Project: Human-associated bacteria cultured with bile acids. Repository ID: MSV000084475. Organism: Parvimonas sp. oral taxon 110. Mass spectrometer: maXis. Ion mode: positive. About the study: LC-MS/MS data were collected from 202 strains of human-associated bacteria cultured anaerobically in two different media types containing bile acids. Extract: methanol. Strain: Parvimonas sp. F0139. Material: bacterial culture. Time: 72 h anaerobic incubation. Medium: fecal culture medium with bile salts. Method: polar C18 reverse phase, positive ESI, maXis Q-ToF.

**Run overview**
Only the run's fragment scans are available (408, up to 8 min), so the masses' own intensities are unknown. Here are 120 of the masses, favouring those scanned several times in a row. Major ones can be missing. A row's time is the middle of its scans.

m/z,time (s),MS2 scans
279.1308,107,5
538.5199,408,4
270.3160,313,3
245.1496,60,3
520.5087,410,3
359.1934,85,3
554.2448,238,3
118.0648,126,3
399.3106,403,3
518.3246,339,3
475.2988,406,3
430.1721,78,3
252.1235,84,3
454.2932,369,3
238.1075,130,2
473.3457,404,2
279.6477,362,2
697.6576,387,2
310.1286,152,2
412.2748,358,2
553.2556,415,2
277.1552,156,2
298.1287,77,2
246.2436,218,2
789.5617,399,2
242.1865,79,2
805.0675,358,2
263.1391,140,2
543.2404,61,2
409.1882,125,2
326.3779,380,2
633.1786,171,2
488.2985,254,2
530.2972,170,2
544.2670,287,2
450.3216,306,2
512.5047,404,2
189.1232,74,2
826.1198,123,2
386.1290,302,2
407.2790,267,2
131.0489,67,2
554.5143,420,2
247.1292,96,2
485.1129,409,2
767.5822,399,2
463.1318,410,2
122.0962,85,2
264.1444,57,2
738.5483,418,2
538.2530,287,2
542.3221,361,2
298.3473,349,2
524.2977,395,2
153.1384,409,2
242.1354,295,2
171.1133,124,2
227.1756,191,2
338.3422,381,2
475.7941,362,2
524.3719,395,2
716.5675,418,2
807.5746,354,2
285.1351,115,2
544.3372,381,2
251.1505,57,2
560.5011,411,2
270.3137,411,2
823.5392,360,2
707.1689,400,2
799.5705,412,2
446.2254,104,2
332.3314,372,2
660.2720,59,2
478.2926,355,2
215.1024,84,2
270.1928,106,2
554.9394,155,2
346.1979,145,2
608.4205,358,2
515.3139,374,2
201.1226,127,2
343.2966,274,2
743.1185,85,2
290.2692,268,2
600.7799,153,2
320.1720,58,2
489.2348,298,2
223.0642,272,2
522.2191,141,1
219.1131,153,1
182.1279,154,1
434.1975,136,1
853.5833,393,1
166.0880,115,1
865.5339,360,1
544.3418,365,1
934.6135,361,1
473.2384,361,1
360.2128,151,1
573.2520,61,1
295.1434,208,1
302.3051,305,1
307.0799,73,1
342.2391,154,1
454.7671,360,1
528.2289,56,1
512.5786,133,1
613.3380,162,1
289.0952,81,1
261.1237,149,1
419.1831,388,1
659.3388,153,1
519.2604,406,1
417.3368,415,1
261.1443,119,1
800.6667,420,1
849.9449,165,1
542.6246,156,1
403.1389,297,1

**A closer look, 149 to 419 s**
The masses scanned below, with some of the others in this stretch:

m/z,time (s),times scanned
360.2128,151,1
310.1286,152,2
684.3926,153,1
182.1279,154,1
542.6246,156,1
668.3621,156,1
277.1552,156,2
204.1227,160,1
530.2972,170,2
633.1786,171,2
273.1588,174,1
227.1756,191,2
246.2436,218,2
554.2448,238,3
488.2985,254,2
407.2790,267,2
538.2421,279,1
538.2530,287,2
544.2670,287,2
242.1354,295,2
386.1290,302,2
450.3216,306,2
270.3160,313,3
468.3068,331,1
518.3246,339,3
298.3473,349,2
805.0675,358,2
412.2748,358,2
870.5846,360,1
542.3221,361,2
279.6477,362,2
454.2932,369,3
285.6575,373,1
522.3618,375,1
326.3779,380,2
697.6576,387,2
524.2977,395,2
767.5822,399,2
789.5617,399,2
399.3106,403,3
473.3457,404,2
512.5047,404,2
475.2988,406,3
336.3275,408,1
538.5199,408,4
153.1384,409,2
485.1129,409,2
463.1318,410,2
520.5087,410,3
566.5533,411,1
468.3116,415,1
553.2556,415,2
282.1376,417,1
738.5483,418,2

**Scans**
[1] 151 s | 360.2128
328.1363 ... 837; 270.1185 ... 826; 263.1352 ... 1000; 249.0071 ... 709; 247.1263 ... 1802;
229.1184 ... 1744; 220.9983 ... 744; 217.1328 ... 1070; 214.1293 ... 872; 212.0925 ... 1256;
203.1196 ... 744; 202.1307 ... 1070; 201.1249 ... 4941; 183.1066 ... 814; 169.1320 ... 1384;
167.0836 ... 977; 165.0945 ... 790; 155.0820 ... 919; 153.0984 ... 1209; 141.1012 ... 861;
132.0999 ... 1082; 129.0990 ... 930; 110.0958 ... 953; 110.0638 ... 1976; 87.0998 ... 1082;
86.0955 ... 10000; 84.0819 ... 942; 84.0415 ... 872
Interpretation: Best ion formula, uncertain: C16H30N3O6+.

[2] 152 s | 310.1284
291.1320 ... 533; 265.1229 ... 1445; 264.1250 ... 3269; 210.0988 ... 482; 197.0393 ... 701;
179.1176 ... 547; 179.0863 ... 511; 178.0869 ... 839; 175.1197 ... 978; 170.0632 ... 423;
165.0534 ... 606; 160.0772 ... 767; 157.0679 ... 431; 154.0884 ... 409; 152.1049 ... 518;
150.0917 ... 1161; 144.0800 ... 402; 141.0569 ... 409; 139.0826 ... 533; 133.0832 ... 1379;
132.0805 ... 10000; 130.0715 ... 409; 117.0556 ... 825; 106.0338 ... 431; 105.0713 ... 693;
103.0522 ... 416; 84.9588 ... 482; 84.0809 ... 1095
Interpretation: Best ion formula, uncertain: C15H20NO6+. (p = 0.80).
Fragment ions:
84.0809 = C5H10N+
132.0805 = C9H10N+
144.0800 = C10H10N+
150.0917 = C9H12NO+
165.0534 = C9H9O3+
178.0869 = C10H12NO2+

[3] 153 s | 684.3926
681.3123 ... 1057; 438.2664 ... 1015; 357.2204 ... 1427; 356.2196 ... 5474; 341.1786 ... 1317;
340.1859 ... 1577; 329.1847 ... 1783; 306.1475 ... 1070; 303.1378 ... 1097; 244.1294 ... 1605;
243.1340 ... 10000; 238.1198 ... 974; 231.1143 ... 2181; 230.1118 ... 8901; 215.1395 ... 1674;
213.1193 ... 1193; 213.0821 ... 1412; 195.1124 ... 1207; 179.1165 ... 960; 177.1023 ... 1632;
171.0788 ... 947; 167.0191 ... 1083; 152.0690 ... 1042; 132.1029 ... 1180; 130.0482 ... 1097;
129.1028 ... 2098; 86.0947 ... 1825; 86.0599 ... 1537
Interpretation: Likely formula C31H53N7O10 ([M+H]+, ion C31H54N7O10+). (p = 0.86). Class: Carboxylic acids and derivatives. A better scan would help confirm this.
Fragment ions:
86.0599 = C4H8NO+
129.1028 = C6H13N2O+
152.0690 = C6H8N4O+•
177.1023 = C10H13N2O+
195.1124 = C10H15N2O2+
213.0821 = C4H13N4O6+
213.1193 = C5H17N4O5+
215.1395 = C10H19N2O3+
306.1475 = C20H20NO2+
329.1847 = C19H25N2O3+

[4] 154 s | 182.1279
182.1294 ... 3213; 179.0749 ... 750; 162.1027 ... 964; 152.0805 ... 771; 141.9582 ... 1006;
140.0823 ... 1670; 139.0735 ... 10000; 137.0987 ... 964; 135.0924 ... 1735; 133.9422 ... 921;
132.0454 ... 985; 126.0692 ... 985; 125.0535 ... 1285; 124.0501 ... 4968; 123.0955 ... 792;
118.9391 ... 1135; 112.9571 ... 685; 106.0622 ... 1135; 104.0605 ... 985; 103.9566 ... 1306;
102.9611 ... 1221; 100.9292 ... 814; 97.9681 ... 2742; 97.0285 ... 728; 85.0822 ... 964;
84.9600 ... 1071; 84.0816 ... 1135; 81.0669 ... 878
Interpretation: Best ion formula, uncertain: C9H16N3O+. This spectrum alone may not be enough to confirm it. (p = 0.67).
Fragment ions:
84.0816 = C5H10N+
124.0501 = C5H6N3O+
139.0735 = C6H9N3O+•
140.0823 = C6H10N3O+
152.0805 = C7H10N3O+
182.1294 = C9H16N3O+ precursor

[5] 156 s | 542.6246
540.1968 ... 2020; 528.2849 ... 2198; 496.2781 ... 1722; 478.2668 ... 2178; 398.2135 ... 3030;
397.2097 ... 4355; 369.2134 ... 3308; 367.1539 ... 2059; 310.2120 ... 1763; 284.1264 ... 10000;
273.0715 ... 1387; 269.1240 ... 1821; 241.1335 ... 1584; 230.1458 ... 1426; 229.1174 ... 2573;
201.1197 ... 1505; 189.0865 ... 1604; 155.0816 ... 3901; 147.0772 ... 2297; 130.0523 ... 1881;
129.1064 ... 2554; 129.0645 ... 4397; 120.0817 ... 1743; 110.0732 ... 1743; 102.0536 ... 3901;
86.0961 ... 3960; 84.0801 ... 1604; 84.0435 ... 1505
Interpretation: Small ions: 86.0961 C5H12N+, 84.0801 C5H10N+, 84.0435 C4H6NO+. Often a marker: 86.0961 (leucine or isoleucine immonium), 84.0801 (lysine or pipecolate immonium), 84.0435 (glutamate or glutamine fragment); isomers are possible.

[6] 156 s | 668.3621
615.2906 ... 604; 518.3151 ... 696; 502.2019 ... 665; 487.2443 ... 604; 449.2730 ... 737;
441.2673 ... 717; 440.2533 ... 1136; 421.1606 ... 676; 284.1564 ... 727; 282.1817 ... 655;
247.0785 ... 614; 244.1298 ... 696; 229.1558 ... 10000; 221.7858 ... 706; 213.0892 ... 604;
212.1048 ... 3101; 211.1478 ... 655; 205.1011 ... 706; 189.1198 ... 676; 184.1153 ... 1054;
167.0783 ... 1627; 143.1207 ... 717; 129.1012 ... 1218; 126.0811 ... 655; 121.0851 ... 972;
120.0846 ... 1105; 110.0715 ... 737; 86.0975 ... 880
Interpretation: Likely formula C30H49N7O10 ([M+H]+, ion C30H50N7O10+). A better scan would help confirm this. (p = 0.87).
Fragment ions:
110.0715 = C5H8N3+
121.0851 = C5H13O3+
129.1012 = C6H13N2O+
205.1011 = C16H13+
211.1478 = C16H19+
229.1558 = C14H19N3+•
247.0785 = C6H11N6O5+
284.1564 = C8H22N5O6+
421.1606 = C20H25N2O8+
440.2533 = C25H34N3O4+
487.2443 = C26H35N2O7+

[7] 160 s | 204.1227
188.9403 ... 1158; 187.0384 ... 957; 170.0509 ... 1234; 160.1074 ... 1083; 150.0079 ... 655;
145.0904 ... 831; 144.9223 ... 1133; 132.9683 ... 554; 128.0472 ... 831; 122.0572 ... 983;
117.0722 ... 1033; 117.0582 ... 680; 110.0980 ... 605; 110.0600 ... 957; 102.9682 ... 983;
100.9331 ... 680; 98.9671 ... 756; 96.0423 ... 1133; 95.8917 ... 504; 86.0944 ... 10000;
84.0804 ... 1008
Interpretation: Best ion formula, uncertain: C9H18NO4+. Some main peaks are unassigned, so the spectrum may be mixed.

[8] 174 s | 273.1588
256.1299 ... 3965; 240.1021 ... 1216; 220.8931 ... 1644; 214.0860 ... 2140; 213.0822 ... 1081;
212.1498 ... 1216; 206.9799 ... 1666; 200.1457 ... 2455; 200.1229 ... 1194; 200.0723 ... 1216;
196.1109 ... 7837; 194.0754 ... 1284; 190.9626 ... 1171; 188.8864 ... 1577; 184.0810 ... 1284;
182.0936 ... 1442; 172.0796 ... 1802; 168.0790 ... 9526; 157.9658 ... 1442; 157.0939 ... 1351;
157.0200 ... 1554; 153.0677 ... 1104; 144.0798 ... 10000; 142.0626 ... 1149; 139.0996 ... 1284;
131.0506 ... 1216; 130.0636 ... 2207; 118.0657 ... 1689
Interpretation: Best ion formula, uncertain: C16H21N2O2+. Some main peaks are unassigned, so the spectrum may be mixed.

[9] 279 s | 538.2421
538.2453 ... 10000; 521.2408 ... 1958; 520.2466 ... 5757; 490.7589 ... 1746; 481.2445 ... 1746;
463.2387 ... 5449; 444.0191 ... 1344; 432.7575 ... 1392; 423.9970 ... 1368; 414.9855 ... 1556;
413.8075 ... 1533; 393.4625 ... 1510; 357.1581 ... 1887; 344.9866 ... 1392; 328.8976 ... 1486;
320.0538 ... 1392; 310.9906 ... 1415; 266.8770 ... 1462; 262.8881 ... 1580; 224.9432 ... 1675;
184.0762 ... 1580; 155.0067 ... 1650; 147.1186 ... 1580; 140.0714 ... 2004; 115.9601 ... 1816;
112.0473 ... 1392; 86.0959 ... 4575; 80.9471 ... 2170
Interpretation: Small ions: 86.0959 C5H12N+.

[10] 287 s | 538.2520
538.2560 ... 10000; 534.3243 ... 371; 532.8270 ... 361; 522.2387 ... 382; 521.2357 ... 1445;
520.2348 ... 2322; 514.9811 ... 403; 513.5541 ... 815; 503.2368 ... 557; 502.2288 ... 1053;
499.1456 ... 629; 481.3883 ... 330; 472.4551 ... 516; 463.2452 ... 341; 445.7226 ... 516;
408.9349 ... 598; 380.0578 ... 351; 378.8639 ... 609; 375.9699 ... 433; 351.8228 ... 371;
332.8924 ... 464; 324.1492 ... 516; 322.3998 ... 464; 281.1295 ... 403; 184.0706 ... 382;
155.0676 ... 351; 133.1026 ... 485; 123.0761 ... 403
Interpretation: Neutral losses: 2 H2O to 502.2288.

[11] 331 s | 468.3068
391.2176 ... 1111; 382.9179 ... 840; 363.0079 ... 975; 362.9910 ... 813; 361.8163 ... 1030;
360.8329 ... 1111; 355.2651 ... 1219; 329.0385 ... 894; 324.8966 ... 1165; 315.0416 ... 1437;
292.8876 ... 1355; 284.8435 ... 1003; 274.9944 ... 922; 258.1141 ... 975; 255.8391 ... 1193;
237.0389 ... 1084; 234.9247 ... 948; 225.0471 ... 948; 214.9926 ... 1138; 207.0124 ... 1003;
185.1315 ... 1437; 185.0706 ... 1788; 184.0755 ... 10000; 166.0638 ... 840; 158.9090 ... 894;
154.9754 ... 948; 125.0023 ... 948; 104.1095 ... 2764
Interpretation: Best ion formula, uncertain: C22H47NO7P+. Some main peaks are unassigned, so the spectrum may be mixed.

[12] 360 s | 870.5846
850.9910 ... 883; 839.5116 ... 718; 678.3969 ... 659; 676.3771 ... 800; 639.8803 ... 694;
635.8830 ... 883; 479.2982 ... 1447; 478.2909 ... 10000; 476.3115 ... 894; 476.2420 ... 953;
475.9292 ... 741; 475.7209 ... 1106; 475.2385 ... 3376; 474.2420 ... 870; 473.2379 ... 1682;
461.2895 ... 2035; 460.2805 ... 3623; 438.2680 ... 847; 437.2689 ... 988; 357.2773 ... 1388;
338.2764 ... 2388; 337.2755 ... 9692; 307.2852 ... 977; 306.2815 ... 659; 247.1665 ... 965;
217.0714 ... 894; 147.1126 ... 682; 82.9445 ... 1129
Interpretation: Small ions: 147.1126 C6H15N2O2+.

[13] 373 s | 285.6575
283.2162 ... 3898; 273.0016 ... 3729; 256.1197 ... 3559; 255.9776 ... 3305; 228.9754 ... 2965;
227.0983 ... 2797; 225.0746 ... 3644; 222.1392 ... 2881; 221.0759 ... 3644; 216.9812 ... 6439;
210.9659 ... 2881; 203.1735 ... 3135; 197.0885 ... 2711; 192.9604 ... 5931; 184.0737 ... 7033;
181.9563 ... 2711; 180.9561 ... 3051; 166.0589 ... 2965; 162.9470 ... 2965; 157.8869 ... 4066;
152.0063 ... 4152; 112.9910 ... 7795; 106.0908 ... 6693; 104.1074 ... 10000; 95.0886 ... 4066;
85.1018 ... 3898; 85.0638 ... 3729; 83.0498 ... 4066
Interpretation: Small ions: 85.1018 C6H13+, 83.0498 C5H7O+.

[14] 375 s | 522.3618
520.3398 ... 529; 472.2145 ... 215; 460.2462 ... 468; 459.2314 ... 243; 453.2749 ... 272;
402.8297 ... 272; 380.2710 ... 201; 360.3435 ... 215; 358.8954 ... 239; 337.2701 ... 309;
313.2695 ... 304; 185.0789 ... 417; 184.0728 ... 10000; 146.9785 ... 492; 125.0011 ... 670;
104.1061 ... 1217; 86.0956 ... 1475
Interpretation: Small ions: 104.1061 C5H14NO+, 86.0956 C5H12N+.

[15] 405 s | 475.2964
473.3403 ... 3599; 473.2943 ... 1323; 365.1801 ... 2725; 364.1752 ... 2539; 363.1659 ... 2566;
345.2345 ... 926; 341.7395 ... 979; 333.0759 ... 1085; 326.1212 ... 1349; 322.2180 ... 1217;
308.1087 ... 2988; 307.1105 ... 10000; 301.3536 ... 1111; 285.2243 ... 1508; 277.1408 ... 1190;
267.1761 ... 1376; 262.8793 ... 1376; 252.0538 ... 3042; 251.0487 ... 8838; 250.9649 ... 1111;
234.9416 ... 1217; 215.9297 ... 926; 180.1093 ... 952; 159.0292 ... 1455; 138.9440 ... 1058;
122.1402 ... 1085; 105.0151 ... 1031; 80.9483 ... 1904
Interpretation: Best ion formula, uncertain: C28H44O4P+. A better scan would help confirm this. Some main peaks are unassigned, so the spectrum may be mixed.

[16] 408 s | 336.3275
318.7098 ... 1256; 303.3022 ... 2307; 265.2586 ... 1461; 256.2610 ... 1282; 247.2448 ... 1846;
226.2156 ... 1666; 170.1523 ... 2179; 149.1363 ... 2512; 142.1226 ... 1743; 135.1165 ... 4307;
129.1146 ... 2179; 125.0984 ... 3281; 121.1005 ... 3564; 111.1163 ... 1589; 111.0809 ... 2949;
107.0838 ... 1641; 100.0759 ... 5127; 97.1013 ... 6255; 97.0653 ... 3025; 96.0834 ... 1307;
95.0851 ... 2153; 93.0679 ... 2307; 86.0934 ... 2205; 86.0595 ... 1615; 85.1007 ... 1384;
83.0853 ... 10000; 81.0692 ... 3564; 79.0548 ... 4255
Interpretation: Tentatively the lipid FA 22:2 amide (C22H41NO, [M+H]+). A better scan would help confirm this. (p = 0.53).
Fragment ions:
79.0548 = C6H7+
81.0692 = C6H9+
83.0853 = C6H11+
85.1007 = C6H13+
86.0595 = C4H8NO+
95.0851 = C7H11+
97.0653 = C6H9O+
97.1013 = C7H13+
100.0759 = C5H10NO+
111.0809 = C7H11O+
111.1163 = C8H15+
121.1005 = C9H13+
135.1165 = C10H15+
142.1226 = C8H16NO+
226.2156 = C14H28NO+

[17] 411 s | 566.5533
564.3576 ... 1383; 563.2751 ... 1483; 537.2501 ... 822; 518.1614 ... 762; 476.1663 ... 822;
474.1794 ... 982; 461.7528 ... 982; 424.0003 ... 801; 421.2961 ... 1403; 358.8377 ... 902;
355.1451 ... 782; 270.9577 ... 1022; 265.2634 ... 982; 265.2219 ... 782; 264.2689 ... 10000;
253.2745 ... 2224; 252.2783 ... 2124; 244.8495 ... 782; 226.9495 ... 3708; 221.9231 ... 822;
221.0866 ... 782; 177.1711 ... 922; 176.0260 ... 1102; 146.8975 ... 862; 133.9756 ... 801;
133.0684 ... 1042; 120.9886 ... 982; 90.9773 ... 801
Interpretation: Ion formula C36H72NO3+; adduct and structure open. A better scan would help confirm this.

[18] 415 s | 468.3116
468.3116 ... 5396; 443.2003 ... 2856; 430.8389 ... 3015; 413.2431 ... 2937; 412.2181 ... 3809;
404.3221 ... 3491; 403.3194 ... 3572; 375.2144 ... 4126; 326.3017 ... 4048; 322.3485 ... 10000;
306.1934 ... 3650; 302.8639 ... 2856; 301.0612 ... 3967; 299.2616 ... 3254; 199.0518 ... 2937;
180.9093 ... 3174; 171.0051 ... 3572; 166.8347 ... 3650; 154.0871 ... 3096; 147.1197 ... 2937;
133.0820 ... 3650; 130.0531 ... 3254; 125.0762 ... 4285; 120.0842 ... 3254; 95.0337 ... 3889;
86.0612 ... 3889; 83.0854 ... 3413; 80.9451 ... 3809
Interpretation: Best ion formula, uncertain: C29H42NO4+. A better scan would help confirm this. Some main peaks are unassigned, so the spectrum may be mixed.

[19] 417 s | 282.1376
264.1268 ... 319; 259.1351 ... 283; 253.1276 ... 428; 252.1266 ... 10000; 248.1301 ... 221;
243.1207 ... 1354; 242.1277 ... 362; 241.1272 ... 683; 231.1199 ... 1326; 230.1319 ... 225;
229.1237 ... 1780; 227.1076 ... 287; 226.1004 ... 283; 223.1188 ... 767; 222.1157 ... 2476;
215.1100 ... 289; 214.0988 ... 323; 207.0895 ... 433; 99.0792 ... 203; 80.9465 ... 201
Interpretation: Candidate ion formulas, none certain: C11H24NO5S+, score 0.08. Neutral losses: CH2O to 252.1266, C2H4O2 to 222.1157.

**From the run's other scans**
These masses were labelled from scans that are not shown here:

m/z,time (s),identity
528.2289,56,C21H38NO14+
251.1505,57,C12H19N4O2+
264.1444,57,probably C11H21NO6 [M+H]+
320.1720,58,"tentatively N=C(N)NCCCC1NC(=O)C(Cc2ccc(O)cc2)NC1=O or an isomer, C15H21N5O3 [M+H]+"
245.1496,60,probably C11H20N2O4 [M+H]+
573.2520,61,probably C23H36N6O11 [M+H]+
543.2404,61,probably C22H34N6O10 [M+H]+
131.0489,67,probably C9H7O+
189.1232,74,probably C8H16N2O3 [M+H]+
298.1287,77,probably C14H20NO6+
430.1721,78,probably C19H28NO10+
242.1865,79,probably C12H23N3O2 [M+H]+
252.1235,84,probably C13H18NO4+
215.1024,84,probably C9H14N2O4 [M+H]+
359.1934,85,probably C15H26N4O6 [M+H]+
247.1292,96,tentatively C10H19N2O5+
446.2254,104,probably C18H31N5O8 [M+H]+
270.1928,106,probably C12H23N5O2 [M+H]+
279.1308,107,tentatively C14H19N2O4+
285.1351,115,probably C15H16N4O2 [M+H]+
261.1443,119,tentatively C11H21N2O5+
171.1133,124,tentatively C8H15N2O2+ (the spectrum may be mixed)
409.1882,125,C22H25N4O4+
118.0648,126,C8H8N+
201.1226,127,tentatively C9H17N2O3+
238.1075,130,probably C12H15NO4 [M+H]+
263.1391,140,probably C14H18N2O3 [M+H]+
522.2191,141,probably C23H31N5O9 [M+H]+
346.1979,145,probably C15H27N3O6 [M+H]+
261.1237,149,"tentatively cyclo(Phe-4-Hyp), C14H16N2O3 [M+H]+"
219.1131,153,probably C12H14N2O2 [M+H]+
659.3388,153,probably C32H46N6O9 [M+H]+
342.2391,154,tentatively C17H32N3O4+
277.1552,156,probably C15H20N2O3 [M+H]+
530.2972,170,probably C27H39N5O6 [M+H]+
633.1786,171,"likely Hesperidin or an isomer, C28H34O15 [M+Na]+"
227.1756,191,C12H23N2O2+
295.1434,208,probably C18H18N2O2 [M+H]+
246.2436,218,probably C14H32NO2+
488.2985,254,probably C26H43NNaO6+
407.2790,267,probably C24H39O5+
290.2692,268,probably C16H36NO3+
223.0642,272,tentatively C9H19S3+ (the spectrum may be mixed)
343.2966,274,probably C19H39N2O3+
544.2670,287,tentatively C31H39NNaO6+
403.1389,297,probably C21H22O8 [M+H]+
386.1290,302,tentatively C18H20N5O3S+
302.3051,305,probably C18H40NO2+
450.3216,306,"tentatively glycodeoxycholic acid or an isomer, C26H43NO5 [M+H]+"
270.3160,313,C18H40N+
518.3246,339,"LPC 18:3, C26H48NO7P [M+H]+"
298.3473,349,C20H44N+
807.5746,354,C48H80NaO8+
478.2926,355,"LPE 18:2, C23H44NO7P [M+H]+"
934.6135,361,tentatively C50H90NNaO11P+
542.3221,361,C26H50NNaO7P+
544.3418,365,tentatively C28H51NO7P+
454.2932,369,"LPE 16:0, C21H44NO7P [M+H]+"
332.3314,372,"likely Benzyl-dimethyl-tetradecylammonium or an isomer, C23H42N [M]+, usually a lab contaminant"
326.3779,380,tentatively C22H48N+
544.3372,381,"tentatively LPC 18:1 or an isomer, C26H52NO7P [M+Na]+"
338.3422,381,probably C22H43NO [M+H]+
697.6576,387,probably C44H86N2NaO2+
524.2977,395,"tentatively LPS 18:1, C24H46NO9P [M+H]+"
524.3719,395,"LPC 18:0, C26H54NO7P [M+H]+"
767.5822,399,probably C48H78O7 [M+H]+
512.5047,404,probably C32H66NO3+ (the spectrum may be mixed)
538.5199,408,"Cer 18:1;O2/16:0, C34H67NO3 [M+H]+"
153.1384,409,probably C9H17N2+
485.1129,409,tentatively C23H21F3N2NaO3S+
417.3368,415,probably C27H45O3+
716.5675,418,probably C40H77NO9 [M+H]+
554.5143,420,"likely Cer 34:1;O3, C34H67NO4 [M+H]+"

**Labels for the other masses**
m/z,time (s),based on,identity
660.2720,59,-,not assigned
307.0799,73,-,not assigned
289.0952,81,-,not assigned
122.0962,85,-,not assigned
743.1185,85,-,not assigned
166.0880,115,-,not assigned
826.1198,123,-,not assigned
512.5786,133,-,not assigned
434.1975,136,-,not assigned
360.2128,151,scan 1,tentatively C16H30N3O6+
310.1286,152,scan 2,tentatively C15H20NO6+
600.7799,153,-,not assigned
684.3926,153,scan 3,probably C31H53N7O10 [M+H]+
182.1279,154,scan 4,tentatively C9H16N3O+
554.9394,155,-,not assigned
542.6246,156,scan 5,not assigned
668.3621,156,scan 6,probably C30H49N7O10 [M+H]+
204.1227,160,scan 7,tentatively C9H18NO4+ (the spectrum may be mixed)
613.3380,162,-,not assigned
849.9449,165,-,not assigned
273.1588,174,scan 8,tentatively C16H21N2O2+ (the spectrum may be mixed)
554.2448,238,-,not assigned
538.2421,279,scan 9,not assigned
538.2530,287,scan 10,not assigned
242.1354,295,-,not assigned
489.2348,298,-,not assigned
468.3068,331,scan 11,tentatively C22H47NO7P+ (the spectrum may be mixed)
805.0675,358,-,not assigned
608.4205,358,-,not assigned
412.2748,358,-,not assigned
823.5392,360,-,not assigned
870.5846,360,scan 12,not assigned
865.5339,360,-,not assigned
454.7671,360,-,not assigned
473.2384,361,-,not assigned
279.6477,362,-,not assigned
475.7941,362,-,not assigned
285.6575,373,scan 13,not assigned
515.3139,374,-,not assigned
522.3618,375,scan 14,not assigned
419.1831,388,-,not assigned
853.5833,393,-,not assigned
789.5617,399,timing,probably [M+Na]+ of the molecule that gives 767.5822 (C48H78O7)
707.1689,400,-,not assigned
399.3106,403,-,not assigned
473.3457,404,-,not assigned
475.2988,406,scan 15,tentatively C28H44O4P+ (the spectrum may be mixed)
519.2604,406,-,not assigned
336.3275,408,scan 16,"tentatively FA 22:2 amide, C22H41NO [M+H]+, usually a lab contaminant"
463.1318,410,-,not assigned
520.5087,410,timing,probably [M+H-H2O]+ of the molecule that gives 538.5199 (Cer 18:1;O2/16:0)
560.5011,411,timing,probably [M+Na]+ of the molecule that gives 538.5199 (Cer 18:1;O2/16:0)
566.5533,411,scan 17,probably C36H72NO3+
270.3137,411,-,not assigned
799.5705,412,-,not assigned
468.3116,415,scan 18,tentatively C29H42NO4+ (the spectrum may be mixed)
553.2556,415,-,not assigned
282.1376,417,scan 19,not assigned
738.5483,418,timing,probably [M+Na]+ of the molecule that gives 716.5675 (C40H77NO9)
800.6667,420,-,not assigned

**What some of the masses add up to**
- At 399 s, 2 masses probably come from one molecule, C48H78O7: 767.5822 [M+H]+ and 789.5617 [M+Na]+.
- At 408 s, 3 masses probably come from one molecule, Cer 18:1;O2/16:0 (C34H67NO3): 538.5199 [M+H]+, 560.5011 [M+Na]+ and 520.5087 [M+H-H2O]+.
- At 418 s, 2 masses probably come from one molecule, C40H77NO9: 716.5675 [M+H]+ and 738.5483 [M+Na]+.